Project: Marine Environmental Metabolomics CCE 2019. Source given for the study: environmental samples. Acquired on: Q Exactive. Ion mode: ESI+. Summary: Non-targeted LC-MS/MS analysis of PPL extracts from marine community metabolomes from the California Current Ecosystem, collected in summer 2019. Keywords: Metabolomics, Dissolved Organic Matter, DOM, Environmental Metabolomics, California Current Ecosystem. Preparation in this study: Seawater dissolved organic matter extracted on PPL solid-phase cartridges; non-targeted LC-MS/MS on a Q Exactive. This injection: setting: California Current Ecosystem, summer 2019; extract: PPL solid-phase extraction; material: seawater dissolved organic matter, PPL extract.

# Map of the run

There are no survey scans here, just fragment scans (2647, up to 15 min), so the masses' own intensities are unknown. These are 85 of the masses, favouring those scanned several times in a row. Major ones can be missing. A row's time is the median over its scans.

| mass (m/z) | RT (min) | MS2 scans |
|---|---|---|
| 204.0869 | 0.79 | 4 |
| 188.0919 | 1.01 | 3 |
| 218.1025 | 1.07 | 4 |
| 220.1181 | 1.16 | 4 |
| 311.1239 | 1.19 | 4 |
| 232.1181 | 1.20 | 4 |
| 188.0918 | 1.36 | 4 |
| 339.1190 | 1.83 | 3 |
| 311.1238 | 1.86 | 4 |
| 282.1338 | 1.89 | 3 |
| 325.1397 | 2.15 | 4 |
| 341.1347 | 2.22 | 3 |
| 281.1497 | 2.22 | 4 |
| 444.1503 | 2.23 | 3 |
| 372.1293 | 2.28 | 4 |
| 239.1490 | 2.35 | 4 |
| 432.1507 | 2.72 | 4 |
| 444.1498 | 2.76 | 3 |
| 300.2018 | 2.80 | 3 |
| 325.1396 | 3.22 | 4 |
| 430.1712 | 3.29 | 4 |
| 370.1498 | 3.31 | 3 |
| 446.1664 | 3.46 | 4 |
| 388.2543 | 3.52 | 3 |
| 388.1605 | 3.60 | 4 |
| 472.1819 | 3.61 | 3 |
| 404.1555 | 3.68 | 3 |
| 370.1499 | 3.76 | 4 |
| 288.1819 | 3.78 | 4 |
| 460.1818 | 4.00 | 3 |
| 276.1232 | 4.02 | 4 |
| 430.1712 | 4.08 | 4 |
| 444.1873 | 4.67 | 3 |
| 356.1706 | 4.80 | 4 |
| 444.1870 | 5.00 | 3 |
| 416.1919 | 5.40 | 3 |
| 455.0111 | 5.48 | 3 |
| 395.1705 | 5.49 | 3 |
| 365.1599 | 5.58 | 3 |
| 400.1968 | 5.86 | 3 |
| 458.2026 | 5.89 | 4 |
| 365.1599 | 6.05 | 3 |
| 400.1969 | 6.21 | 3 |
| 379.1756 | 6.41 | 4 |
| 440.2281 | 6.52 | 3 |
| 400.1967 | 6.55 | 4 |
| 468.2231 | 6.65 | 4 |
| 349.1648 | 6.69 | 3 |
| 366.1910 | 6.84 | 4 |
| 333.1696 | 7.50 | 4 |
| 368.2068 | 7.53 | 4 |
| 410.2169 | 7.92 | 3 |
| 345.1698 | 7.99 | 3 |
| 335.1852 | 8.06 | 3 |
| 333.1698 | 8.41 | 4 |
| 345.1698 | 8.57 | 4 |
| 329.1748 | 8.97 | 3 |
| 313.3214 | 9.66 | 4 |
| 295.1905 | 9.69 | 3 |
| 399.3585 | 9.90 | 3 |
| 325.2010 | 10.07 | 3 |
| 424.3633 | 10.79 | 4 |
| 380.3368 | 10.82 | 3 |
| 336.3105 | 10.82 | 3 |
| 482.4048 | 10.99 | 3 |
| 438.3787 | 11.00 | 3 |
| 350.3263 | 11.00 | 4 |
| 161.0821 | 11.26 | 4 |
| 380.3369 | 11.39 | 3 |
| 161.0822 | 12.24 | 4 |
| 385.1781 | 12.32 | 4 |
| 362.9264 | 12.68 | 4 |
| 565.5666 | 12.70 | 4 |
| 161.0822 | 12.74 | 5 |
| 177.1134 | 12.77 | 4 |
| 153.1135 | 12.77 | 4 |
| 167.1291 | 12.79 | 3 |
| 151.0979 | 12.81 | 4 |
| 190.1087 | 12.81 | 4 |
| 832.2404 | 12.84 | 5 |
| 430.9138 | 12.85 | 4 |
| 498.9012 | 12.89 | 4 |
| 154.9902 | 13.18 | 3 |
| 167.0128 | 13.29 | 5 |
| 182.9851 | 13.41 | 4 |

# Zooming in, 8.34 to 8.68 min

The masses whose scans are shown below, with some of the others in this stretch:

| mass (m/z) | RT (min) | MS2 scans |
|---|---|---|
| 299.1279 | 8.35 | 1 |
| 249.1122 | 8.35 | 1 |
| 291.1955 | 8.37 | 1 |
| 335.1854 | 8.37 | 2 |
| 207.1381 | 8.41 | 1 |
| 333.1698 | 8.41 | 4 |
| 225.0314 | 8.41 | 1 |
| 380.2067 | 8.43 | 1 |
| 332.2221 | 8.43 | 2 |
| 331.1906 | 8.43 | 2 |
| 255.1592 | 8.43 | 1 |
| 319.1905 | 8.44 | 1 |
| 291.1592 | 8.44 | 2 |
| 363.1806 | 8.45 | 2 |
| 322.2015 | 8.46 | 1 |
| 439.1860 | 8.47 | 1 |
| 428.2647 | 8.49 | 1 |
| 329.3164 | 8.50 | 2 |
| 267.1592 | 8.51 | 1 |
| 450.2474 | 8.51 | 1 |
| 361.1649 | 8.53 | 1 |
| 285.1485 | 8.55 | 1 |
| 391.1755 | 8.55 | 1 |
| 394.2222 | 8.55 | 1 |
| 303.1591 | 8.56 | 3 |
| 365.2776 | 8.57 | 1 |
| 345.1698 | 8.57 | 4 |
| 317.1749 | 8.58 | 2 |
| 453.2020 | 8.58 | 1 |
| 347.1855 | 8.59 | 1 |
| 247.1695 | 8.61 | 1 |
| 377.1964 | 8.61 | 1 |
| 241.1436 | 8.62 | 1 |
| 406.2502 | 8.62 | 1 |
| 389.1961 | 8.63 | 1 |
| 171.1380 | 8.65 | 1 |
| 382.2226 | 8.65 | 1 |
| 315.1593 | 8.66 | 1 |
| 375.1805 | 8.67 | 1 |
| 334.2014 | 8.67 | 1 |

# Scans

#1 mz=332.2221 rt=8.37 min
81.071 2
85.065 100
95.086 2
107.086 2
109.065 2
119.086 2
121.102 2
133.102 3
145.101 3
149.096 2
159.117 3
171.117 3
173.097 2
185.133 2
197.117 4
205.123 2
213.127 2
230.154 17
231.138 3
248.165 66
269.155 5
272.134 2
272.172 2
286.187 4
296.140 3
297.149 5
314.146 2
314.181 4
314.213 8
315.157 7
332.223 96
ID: Assigned product ions: 248.165 C15H22NO2+, 230.154 C15H20NO+, 85.065 C5H9O+. Ion formula C20H30NO3+; adduct and structure open. (p = 1.00)

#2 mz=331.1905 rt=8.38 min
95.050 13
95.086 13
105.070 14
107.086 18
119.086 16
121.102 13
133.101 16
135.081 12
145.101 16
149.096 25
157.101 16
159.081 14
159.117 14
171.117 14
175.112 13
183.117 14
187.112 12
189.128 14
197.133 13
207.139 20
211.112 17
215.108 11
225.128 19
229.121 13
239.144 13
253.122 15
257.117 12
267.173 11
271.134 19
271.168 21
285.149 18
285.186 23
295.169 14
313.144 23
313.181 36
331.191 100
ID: Peaks explained: 313.181 C20H25O3+, 285.186 C19H25O2+, 271.134 C17H19O3+, 225.128 C16H17O+, 207.139 C13H19O2+, 149.096 C10H13O+. Ion formula C20H27O4+; adduct and structure open. (p = 0.99)

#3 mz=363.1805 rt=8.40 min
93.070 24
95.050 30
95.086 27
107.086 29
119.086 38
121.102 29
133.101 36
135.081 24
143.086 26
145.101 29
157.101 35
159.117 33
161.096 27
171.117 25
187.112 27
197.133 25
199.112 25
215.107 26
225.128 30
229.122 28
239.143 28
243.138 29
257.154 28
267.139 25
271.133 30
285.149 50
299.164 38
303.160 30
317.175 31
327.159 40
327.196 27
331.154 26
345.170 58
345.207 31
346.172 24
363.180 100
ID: Assigned product ions: 345.170 C20H25O5+, 327.159 C20H23O4+, 285.149 C18H21O3+, 159.117 C12H15+, 157.101 C12H13+, 119.086 C9H11+. Ion formula C20H27O6+; adduct and structure open. (p = 1.00)

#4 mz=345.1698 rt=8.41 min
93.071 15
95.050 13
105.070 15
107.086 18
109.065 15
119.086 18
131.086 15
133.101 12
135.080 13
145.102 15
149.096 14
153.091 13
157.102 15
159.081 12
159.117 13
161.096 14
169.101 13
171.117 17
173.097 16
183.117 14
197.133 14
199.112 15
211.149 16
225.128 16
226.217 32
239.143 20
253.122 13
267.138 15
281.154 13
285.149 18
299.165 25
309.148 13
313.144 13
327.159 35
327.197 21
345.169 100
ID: Fragment formulas: 327.159 C20H23O4+, 299.165 C19H23O3+, 285.149 C18H21O3+, 239.143 C17H19O+, 119.086 C9H11+, 107.086 C8H11+. Ion formula C20H25O5+; adduct and structure open. (p = 1.00)

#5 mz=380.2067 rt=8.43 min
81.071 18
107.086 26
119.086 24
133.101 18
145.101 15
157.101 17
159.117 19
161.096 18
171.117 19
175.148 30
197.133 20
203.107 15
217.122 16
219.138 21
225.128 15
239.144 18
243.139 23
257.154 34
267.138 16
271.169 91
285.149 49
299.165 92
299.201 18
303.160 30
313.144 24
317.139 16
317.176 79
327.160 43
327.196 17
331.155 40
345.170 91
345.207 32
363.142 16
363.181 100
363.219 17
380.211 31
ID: Assigned product ions: 363.181 C20H27O6+, 299.165 C19H23O3+. Likely formula C20H26O6 ([M+NH4]+, ion C20H30NO6+). (p = 0.96)

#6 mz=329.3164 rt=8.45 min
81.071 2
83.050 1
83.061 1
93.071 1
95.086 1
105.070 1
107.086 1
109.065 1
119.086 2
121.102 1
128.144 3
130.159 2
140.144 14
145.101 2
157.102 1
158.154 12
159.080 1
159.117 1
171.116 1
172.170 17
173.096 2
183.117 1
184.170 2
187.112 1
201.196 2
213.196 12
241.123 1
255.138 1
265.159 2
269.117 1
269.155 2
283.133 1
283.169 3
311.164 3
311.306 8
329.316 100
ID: Assigned product ions: 172.170 C10H22NO+, 140.144 C9H18N+. Likely formula C19H40N2O2 ([M+H]+, ion C19H41N2O2+). (p = 0.89)

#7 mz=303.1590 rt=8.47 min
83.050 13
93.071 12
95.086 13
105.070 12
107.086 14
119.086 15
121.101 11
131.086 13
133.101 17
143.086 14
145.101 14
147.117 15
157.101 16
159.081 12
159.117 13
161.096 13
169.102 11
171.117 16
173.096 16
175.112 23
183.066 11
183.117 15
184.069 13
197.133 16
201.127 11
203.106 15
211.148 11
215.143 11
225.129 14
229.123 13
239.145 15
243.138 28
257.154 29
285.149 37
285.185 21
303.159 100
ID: Assigned product ions: 285.149 C18H21O3+, 257.154 C17H21O2+, 243.138 C16H19O2+. Ion formula C18H23O4+; adduct and structure open. (p = 1.00)

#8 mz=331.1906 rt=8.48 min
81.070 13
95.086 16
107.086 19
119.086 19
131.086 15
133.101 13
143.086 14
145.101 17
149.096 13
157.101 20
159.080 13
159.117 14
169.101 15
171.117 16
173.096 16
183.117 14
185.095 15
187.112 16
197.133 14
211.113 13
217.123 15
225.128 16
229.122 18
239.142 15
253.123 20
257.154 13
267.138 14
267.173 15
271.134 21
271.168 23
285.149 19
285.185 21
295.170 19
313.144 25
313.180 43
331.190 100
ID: Assigned product ions: 313.180 C20H25O3+, 285.185 C19H25O2+, 271.134 C17H19O3+. Ion formula C20H27O4+; adduct and structure open. (p = 1.00)

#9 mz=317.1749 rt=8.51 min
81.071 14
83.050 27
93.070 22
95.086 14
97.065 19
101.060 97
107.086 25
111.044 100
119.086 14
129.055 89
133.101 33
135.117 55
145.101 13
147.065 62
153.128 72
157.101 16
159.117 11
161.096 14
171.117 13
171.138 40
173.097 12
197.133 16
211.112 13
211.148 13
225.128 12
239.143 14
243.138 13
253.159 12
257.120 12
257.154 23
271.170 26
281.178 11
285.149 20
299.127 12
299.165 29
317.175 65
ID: Fragments: 111.044 C6H7O2+, 101.060 C5H9O2+. Ion formula C19H25O4+; adduct and structure open. Possibly formed in the source. (p = 0.99)

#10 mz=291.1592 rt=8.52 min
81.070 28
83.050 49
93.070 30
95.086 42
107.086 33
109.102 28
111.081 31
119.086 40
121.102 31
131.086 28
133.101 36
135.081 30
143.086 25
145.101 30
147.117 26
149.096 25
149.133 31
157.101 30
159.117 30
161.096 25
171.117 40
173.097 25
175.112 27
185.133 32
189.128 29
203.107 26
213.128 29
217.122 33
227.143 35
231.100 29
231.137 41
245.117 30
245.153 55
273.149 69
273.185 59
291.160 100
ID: Fragments: 273.149 C17H21O3+, 171.117 C13H15+, 95.086 C7H11+, 83.050 C5H7O+. Ion formula C17H23O4+; adduct and structure open. (p = 0.99)

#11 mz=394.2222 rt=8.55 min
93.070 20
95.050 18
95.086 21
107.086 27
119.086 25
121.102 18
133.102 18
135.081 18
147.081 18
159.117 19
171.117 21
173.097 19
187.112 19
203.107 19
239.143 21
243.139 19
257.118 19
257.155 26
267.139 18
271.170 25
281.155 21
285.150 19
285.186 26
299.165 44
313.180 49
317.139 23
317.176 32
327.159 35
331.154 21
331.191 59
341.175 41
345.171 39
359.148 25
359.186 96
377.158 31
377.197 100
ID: Assigned product ions: 377.197 C21H29O6+, 359.186 C21H27O5+, 331.191 C20H27O4+. Likely formula C21H28O6 ([M+NH4]+, ion C21H32NO6+). (p = 0.97)

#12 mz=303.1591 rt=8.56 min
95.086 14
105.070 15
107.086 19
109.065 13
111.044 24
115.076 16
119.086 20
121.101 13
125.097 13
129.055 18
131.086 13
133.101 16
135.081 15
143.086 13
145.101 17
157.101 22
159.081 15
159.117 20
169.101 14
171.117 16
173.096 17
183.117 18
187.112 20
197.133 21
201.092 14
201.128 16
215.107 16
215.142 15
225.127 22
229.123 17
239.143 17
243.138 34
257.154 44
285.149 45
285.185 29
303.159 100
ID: Fragments: 285.149 C18H21O3+, 243.138 C16H19O2+, 225.127 C16H17O+, 197.133 C15H17+, 157.101 C12H13+, 111.044 C6H7O2+. Ion formula C18H23O4+; adduct and structure open. (p = 1.00)

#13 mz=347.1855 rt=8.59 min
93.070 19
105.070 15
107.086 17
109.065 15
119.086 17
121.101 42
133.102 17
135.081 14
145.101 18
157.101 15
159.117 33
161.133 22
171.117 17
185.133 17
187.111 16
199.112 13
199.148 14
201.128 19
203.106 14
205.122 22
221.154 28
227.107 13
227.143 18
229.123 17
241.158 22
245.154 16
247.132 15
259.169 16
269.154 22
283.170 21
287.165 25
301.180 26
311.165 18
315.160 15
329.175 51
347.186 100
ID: Assigned product ions: 329.175 C20H25O4+, 301.180 C19H25O3+, 287.165 C18H23O3+, 221.154 C14H21O2+, 159.117 C12H15+, 121.101 C9H13+. Ion formula C20H27O5+; adduct and structure open. (p = 1.00)

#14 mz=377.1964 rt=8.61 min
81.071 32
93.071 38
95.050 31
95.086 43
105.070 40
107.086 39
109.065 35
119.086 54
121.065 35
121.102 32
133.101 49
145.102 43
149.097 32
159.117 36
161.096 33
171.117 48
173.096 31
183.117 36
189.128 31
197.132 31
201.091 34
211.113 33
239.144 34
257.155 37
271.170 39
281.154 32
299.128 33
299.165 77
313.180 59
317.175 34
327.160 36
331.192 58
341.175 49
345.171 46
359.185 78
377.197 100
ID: Appears at about the same time as scan 11, and the two masses fit one molecule, C21H28O6, as [M+NH4]+ there and [M+H]+ here. The ion is then C21H29O6+.

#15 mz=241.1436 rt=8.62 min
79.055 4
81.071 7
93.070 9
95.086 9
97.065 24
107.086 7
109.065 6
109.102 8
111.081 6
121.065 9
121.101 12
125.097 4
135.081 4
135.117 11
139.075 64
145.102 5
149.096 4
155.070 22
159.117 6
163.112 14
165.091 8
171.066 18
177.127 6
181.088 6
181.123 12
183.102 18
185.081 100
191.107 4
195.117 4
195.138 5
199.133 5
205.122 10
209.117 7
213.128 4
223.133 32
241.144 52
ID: Assigned ions: 185.081 C9H13O4+, 139.075 C8H11O2+, 97.065 C6H9O+. Likely formula C13H20O4 ([M+H]+, ion C13H21O4+). (p = 0.90)

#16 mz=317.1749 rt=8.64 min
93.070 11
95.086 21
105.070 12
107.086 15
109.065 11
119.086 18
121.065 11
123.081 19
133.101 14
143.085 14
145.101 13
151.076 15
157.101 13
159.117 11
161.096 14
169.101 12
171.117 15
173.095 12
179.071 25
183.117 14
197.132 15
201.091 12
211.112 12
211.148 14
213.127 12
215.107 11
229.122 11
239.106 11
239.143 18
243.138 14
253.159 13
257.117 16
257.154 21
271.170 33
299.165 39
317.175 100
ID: Peaks explained: 299.165 C19H23O3+, 271.170 C18H23O2+, 179.071 C10H11O3+, 95.086 C7H11+. Ion formula C19H25O4+; adduct and structure open. (p = 0.99)

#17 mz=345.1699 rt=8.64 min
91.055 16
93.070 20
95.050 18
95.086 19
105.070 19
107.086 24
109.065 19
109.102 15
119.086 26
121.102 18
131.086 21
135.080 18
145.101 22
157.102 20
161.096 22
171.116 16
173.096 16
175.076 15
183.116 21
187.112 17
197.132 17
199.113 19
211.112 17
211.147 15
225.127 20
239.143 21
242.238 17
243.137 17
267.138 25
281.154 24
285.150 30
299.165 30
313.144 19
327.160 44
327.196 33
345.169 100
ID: Ion formula C20H25O5+; adduct and structure open. Possibly formed in the source. (p = 1.00)

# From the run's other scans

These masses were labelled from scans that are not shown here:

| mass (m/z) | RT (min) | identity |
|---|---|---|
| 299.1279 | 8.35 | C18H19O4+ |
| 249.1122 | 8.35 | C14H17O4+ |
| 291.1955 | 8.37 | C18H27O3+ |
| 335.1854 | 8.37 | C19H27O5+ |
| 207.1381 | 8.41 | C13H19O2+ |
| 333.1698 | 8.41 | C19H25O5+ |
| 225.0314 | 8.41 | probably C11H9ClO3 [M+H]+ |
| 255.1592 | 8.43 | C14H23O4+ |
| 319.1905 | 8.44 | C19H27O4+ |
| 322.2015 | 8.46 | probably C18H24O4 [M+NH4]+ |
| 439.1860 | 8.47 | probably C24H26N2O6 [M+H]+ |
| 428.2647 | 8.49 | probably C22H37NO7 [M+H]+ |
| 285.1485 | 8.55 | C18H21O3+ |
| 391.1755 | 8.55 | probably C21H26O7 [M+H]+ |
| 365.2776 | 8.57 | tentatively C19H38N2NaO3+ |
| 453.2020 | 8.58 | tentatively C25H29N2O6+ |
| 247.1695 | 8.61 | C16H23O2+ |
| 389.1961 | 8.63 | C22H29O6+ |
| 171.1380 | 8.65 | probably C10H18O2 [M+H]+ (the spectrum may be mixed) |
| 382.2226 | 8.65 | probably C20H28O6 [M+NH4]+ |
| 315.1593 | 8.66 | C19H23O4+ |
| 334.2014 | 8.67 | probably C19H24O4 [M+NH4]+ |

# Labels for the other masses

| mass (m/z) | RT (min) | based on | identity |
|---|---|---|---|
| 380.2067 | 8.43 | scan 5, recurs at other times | probably C20H26O6 [M+NH4]+ (perhaps background, or a peak's tail) |
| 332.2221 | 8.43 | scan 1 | C20H30NO3+ |
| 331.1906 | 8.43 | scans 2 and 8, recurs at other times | C20H27O4+ (perhaps background, or a peak's tail) |
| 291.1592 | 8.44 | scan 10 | C17H23O4+ |
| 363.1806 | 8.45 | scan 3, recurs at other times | C20H27O6+ (perhaps background, or a peak's tail) |
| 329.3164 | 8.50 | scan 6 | probably C19H40N2O2 [M+H]+ |
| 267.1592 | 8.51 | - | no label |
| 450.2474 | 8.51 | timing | probably [M+Na]+ of the molecule that gives 428.2647 (C22H37NO7) |
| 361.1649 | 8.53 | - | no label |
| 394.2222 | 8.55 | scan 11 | probably C21H28O6 [M+NH4]+ |
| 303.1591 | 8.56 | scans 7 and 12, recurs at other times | C18H23O4+ (perhaps background, or a peak's tail) |
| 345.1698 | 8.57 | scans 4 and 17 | C20H25O5+ |
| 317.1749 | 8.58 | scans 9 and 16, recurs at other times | C19H25O4+ (perhaps background, or a peak's tail) |
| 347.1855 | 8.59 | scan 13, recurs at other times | C20H27O5+ (perhaps background, or a peak's tail) |
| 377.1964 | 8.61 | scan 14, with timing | probably [M+H]+ of the molecule that gives 394.2222 (C21H28O6) |
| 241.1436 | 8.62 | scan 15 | probably C13H20O4 [M+H]+ |
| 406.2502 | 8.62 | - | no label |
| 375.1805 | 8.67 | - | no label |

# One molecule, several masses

- At 8.49 min, 2 masses probably come from one molecule, C22H37NO7: 428.2647 [M+H]+ and 450.2474 [M+Na]+.
- At 8.55 min, 2 masses probably come from one molecule, C21H28O6: 394.2222 [M+NH4]+ and 377.1964 [M+H]+.